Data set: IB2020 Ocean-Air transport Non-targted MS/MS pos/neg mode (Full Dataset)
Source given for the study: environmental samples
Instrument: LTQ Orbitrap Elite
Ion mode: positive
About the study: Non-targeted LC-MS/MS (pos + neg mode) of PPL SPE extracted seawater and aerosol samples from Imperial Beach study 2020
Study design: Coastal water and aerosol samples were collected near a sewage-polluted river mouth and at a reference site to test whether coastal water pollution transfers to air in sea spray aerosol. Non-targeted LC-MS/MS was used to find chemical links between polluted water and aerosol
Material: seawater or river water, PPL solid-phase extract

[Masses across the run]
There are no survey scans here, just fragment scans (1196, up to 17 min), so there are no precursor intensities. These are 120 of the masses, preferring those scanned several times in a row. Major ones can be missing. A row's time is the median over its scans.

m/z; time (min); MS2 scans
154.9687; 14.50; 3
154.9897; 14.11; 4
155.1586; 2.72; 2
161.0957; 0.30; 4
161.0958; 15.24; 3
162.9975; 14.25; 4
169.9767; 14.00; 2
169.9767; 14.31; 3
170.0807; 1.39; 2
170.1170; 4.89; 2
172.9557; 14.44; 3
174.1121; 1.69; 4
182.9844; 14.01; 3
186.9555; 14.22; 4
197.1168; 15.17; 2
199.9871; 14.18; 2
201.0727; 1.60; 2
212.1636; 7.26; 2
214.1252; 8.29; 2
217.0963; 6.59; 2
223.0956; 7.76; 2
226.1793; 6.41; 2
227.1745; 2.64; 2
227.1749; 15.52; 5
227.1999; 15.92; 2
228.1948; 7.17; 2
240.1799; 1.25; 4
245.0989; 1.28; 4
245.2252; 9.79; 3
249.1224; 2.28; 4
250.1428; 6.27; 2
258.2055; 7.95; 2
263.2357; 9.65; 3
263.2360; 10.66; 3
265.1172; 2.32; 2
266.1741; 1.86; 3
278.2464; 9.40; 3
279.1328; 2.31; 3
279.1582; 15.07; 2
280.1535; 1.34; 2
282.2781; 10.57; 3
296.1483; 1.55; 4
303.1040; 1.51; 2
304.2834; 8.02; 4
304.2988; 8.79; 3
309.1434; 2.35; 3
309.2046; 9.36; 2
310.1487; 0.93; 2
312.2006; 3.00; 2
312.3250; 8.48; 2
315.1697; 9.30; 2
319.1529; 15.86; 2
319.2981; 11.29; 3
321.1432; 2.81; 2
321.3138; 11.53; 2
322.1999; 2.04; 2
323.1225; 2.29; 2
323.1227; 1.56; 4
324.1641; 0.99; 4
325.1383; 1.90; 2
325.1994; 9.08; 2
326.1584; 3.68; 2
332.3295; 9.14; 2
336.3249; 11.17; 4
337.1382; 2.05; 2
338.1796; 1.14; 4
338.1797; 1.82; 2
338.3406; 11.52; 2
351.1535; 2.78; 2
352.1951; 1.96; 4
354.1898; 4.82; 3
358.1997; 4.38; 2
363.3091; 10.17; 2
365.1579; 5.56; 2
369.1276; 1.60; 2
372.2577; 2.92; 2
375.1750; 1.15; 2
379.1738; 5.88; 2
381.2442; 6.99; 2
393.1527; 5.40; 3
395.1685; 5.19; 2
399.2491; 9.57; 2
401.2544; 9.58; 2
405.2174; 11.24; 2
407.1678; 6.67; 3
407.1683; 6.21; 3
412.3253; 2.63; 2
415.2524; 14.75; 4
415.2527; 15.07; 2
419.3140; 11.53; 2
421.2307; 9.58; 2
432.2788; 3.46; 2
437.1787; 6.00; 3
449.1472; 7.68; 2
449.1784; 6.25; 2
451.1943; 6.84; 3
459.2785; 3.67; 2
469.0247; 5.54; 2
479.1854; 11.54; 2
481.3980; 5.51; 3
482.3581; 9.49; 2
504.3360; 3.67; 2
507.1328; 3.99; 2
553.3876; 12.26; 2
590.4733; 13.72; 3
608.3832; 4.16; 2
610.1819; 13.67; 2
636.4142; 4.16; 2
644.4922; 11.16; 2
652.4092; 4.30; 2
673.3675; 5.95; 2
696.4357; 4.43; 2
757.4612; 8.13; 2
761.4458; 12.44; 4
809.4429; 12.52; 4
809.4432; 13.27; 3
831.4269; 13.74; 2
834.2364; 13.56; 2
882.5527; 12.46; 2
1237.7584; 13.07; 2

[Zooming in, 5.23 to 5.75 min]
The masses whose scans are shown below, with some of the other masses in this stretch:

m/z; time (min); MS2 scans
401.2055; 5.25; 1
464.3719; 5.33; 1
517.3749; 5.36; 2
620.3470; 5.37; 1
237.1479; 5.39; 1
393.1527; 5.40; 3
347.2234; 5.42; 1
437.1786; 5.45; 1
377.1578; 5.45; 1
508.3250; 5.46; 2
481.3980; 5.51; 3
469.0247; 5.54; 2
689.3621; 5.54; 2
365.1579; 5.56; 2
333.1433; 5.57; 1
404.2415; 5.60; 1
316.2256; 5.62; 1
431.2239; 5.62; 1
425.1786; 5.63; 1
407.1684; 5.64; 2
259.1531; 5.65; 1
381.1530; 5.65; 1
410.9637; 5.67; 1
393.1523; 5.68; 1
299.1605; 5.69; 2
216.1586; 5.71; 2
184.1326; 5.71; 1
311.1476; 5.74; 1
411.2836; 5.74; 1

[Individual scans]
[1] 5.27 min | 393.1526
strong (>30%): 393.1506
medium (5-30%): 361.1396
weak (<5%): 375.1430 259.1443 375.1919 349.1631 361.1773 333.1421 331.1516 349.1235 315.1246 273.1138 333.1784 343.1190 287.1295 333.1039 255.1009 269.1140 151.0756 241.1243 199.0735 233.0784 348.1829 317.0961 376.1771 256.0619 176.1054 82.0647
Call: Ion formula probably C20H25O8+.

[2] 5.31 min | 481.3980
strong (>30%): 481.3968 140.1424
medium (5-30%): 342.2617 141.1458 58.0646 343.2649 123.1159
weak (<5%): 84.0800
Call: Ion C28H53N2O4+, likely [M+H]+ of C28H52N2O4; structure open. (p = 0.99). Likely class: Fatty Acyls.
Annotated peaks:
  481.3968 precursor
  342.2617 C19H36NO4+
  140.1424 C9H18N+
  123.1159 C9H15+
  58.0646 C3H8N+

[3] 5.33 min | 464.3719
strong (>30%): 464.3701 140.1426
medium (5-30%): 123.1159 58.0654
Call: Composition C28H50NO4+; not identified further. (p = 0.99).
Annotated peaks:
  464.3701 precursor
  140.1426 C9H18N+
  123.1159 C9H15+
  58.0654 C3H8N+

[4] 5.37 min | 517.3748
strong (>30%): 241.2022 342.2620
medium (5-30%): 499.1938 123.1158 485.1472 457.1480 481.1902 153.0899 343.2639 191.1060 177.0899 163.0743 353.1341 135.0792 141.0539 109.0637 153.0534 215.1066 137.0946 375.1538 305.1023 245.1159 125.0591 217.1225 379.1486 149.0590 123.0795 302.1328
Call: Ion formula probably C32H50N2NaO2+. This ion alone may not settle the call. (p = 0.63).
Annotated peaks:
  342.2620 C20H35N2NaO+•
  191.1060 C12H15O2+
  177.0899 C11H13O2+
  163.0743 C10H11O2+
  153.0899 C9H13O2+
  149.0590 C9H9O2+
  137.0946 C9H13O+
  135.0792 C9H11O+
  125.0591 C7H9O2+
  123.1158 C9H15+
  123.0795 C8H11O+
  109.0637 C7H9O+

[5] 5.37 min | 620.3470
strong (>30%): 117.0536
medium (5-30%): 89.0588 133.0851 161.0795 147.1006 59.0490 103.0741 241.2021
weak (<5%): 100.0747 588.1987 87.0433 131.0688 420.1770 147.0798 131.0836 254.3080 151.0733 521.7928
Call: Ion C26H54NO15+, likely [M+NH4]+ of C26H50O15; structure open. (p = 0.95). Likely class: Carboxylic acids and derivatives.
Annotated peaks:
  161.0795 C7H13O4+
  147.1006 C7H15O3+
  133.0851 C6H13O3+
  117.0536 C5H9O3+
  103.0741 C5H11O2+
  89.0588 C4H9O2+
  59.0490 C3H7O+
Structure candidates for C26H50O15 [M+NH4]+, most likely first:
  COC(=O)COCCOCCOCCOCCOCCOCCOCCOCCOCCOCCOCC(=O)OC 0.45
  O=C(O)CCOCCOCCOCCOCCOCCOCCOCCOCCOCCOCCOCCC(=O)O 0.24
  not listed 0.31

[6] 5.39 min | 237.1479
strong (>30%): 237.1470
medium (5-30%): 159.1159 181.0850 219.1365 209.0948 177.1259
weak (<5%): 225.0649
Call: Composition C14H21O3+; not identified further. (p = 0.92).
Annotated peaks:
  237.1470 precursor
  219.1365 C14H19O2+ (loss of H2O)
  181.0850 C10H13O3+ (loss of C4H8)
  177.1259 C12H17O+ (loss of C2H4O2)
  159.1159 C12H15+ (loss of C2H6O3)
Structure candidates for C14H20O3 [M+H]+, most likely first:
  CC(=O)C1C(O)CCC2=CC(=O)CC(C)C21C 0.05
  Laevinol e, CC(=O)C1C(=O)CCC2=CC(O)CC(C)C21C 0.04
  COC1C=C2CCCC3C(=O)C(C)(C)CC23O1 0.04
  not listed 0.87

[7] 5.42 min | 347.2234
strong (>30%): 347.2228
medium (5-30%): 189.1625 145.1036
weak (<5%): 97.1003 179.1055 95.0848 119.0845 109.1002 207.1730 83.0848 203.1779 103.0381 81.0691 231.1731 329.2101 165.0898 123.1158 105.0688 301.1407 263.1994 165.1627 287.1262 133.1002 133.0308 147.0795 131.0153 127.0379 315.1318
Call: Formula candidates: C18H35O4S+, score 0.81. Top candidate: [M+H]+ of C18H34O4S. Under C18H35O4S+: fragments: 263.1994 C17H27O2+, 231.1731 C16H23O+, 207.1730 C14H23O+, 203.1779 C15H23+, 189.1625 C14H21+, 179.1055 C11H15O2+, 165.1627 C12H21+, 165.0898 C10H13O2+, 147.0795 C10H11O+, 145.1036 C8H17S+, 133.1002 C10H13+, 133.0308 C5H9O2S+, 131.0153 C5H7O2S+, 127.0379 C6H7O3+, 123.1158 C9H15+, 119.0845 C9H11+, 109.1002 C8H13+, 105.0688 C8H9+, 103.0381 C4H7O3+, 97.1003 C7H13+, 95.0848 C7H11+, 83.0848 C6H11+, 81.0691 C6H9+. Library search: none.

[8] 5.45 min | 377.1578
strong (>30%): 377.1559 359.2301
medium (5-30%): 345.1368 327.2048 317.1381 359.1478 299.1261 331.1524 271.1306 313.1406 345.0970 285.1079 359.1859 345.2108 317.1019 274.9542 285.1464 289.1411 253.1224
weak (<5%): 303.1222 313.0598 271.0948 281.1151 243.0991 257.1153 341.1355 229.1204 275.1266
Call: Composition C20H25O7+; not identified further. This scan alone may not settle the call.

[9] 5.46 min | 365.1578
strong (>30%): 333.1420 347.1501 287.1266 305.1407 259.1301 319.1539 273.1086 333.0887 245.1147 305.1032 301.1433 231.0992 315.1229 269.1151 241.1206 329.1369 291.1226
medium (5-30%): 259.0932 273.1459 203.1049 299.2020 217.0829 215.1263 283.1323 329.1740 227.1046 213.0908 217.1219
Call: Precursor loses 2 H2O to 329.1369, C6H10O5 to 203.1049. No formula scored well. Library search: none.

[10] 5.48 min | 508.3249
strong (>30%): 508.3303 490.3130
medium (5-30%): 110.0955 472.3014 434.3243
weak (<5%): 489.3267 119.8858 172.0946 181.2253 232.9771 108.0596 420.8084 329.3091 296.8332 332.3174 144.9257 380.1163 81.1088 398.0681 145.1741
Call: Precursor loses H2O to 490.3130, 2 H2O to 472.3014, C2H2O3 to 434.3243. Formula candidates: C28H46NO7+, score 0.93. Top candidate: [M+H]+ of C28H45NO7. Under C28H46NO7+: assigned product ions: 490.3130 C28H44NO6+, 472.3014 C28H42NO5+, 434.3243 C26H44NO4+, 110.0955 C7H12N+. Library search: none.

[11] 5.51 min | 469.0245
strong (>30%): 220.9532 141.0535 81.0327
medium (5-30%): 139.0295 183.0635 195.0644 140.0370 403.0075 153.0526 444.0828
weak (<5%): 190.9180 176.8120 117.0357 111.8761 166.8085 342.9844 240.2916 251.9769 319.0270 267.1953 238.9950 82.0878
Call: Low-mass fragments fit 141.0535 C7H9O3+, 81.0327 C5H5O+. No formula scored well. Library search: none.

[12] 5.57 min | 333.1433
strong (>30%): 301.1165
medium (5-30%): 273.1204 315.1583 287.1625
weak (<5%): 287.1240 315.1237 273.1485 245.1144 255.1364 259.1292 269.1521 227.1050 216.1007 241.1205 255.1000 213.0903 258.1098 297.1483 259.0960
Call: Ion C17H21N2O5+, likely [M+H]+ of C17H20N2O5; structure open. (p = 0.81).
Annotated peaks:
  301.1165 C16H17N2O4+ (loss of CH4O)
  273.1204 C15H17N2O3+ (loss of C2H4O2)

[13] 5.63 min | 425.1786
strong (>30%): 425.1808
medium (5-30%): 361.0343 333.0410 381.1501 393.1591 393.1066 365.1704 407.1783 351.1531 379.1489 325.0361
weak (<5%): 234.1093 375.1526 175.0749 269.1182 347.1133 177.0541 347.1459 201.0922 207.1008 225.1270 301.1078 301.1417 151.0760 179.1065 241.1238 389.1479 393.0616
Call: Ion formula probably C21H29O9+. This ion alone may not settle the call.

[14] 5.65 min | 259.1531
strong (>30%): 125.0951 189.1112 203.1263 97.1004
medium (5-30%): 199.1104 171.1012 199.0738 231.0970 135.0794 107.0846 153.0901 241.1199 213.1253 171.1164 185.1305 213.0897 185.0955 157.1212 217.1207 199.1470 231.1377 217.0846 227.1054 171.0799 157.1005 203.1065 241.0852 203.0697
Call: Composition C13H23O5+; not identified further. (p = 0.91).
Annotated peaks:
  203.1263 C10H19O4+ (loss of C3H4O)
  189.1112 C9H17O4+ (loss of C4H6O)
  171.1012 C9H15O3+ (loss of C4H8O2)
  171.0799 C12H11O+
  157.1212 C9H17O2+
  157.1005 C12H13+
  153.0901 C9H13O2+
  135.0794 C9H11O+
  125.0951 C8H13O+
  107.0846 C8H11+
  97.1004 C7H13+

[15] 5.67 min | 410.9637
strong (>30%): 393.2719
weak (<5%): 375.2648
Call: Reads as inorganic or metal-containing ion. This scan alone may not settle the call. (p = 0.78)

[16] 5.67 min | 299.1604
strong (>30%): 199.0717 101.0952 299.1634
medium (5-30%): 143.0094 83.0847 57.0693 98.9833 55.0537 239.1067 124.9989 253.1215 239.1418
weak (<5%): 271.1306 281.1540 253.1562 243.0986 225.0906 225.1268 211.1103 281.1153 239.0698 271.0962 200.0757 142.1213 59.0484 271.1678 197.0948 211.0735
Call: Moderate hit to Bis(2-butoxyethyl) hydrogen phosphate, CCCCOCCOP(=O)(O)OCCOCCCC; C12H27O6P as [M+H]+. The formula is firmer than the structure.
Annotated peaks:
  199.0717 C6H16O5P+
  143.0094 C2H8O5P+
  101.0952 C6H13O+
  98.9833 H4O4P+
  83.0847 C6H11+
  59.0484 C3H7O+
  57.0693 C4H9+
  55.0537 C4H7+

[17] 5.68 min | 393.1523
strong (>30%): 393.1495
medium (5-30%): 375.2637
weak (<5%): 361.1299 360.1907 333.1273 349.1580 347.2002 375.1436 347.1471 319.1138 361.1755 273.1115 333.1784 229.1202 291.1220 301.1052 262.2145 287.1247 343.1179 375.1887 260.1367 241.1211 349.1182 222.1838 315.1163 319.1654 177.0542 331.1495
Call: Ion formula probably C20H25O8+.

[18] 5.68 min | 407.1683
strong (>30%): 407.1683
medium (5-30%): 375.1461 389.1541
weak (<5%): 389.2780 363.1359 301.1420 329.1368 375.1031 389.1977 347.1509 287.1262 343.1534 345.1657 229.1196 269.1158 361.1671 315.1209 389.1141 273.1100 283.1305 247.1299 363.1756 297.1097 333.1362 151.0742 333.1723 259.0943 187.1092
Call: Composition C21H27O8+; not identified further.

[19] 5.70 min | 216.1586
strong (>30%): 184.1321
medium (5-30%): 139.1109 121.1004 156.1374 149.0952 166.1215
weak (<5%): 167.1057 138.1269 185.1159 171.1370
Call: Ion C11H22NO3+, likely [M+H]+ of C11H21NO3; structure open. (p = 0.99). Likely class: Fatty Acyls.
Annotated peaks:
  184.1321 C10H18NO2+ (loss of CH4O)
  166.1215 C10H16NO+
  156.1374 C9H18NO+ (loss of C2H4O2)
  149.0952 C10H13O+
  139.1109 C9H15O+ (loss of C2H7NO2)
  121.1004 C9H13+

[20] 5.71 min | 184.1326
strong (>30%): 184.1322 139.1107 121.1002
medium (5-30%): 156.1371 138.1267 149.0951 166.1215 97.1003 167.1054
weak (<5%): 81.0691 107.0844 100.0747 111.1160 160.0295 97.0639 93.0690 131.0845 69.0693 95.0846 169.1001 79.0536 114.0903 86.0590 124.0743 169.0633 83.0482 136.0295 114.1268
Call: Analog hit: Sebacic acid | O=C(O)CCCCCCCCC(=O)O | [M+H-H2O]+ | delta -0.9840 | +HN -O. That gives C10H18NO2+. Probably O replaced by NH (such as acid to amide); the site is not known. Treat the relationship as a lead only.
Annotated peaks:
  184.1322 precursor
  167.1054 C10H15O2+ (loss of NH3)
  166.1215 C10H16NO+ (loss of H2O)
  156.1371 C9H18NO+ (loss of CO)
  149.0951 C10H13O+ (loss of H2O + NH3)
  139.1107 C9H15O+ (loss of CH3NO)
  138.1267 C9H16N+ (loss of CH2O2)
  131.0845 C10H11+ (loss of 2 H2O + NH3)
  121.1002 C9H13+ (loss of CH5NO2)
  111.1160 C8H15+ (loss of C2H3NO2)
  107.0844 C8H11+ (loss of C2H7NO2)
  97.1003 C7H13+ (loss of C3H5NO2)
  97.0639 C6H9O+ (loss of C4H9NO)
  95.0846 C7H11+ (loss of C3H7NO2)
  93.0690 C7H9+ (loss of C3H9NO2)
  83.0482 C5H7O+
  81.0691 C6H9+
  79.0536 C6H7+
  69.0693 C5H9+

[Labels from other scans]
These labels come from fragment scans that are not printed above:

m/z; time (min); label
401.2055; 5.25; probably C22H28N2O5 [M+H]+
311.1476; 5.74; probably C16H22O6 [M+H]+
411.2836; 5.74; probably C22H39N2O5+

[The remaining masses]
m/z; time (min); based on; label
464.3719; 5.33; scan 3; C28H50NO4+
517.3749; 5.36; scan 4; tentatively C32H50N2NaO2+
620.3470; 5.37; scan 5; probably C26H50O15 [M+NH4]+
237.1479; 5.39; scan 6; C14H21O3+
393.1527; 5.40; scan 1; tentatively C20H25O8+
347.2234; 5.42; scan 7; unknown
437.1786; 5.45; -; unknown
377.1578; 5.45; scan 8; probably C20H25O7+
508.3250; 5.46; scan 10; unknown
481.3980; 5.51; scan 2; probably C28H52N2O4 [M+H]+
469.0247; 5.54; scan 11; unknown
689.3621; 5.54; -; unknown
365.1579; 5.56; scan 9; unknown
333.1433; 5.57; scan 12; probably C17H20N2O5 [M+H]+
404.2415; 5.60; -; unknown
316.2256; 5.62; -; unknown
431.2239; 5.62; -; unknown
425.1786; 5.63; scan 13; tentatively C21H29O9+
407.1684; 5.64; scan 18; probably C21H27O8+
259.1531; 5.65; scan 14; C13H23O5+
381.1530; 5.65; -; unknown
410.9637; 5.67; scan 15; probably an inorganic or metal-containing ion
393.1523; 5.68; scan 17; tentatively C20H25O8+
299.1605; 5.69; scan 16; tentatively Bis(2-butoxyethyl) hydrogen phosphate or an isomer, C12H27O6P [M+H]+, usually a lab contaminant
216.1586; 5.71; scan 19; probably C11H21NO3 [M+H]+
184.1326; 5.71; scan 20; C10H18NO2+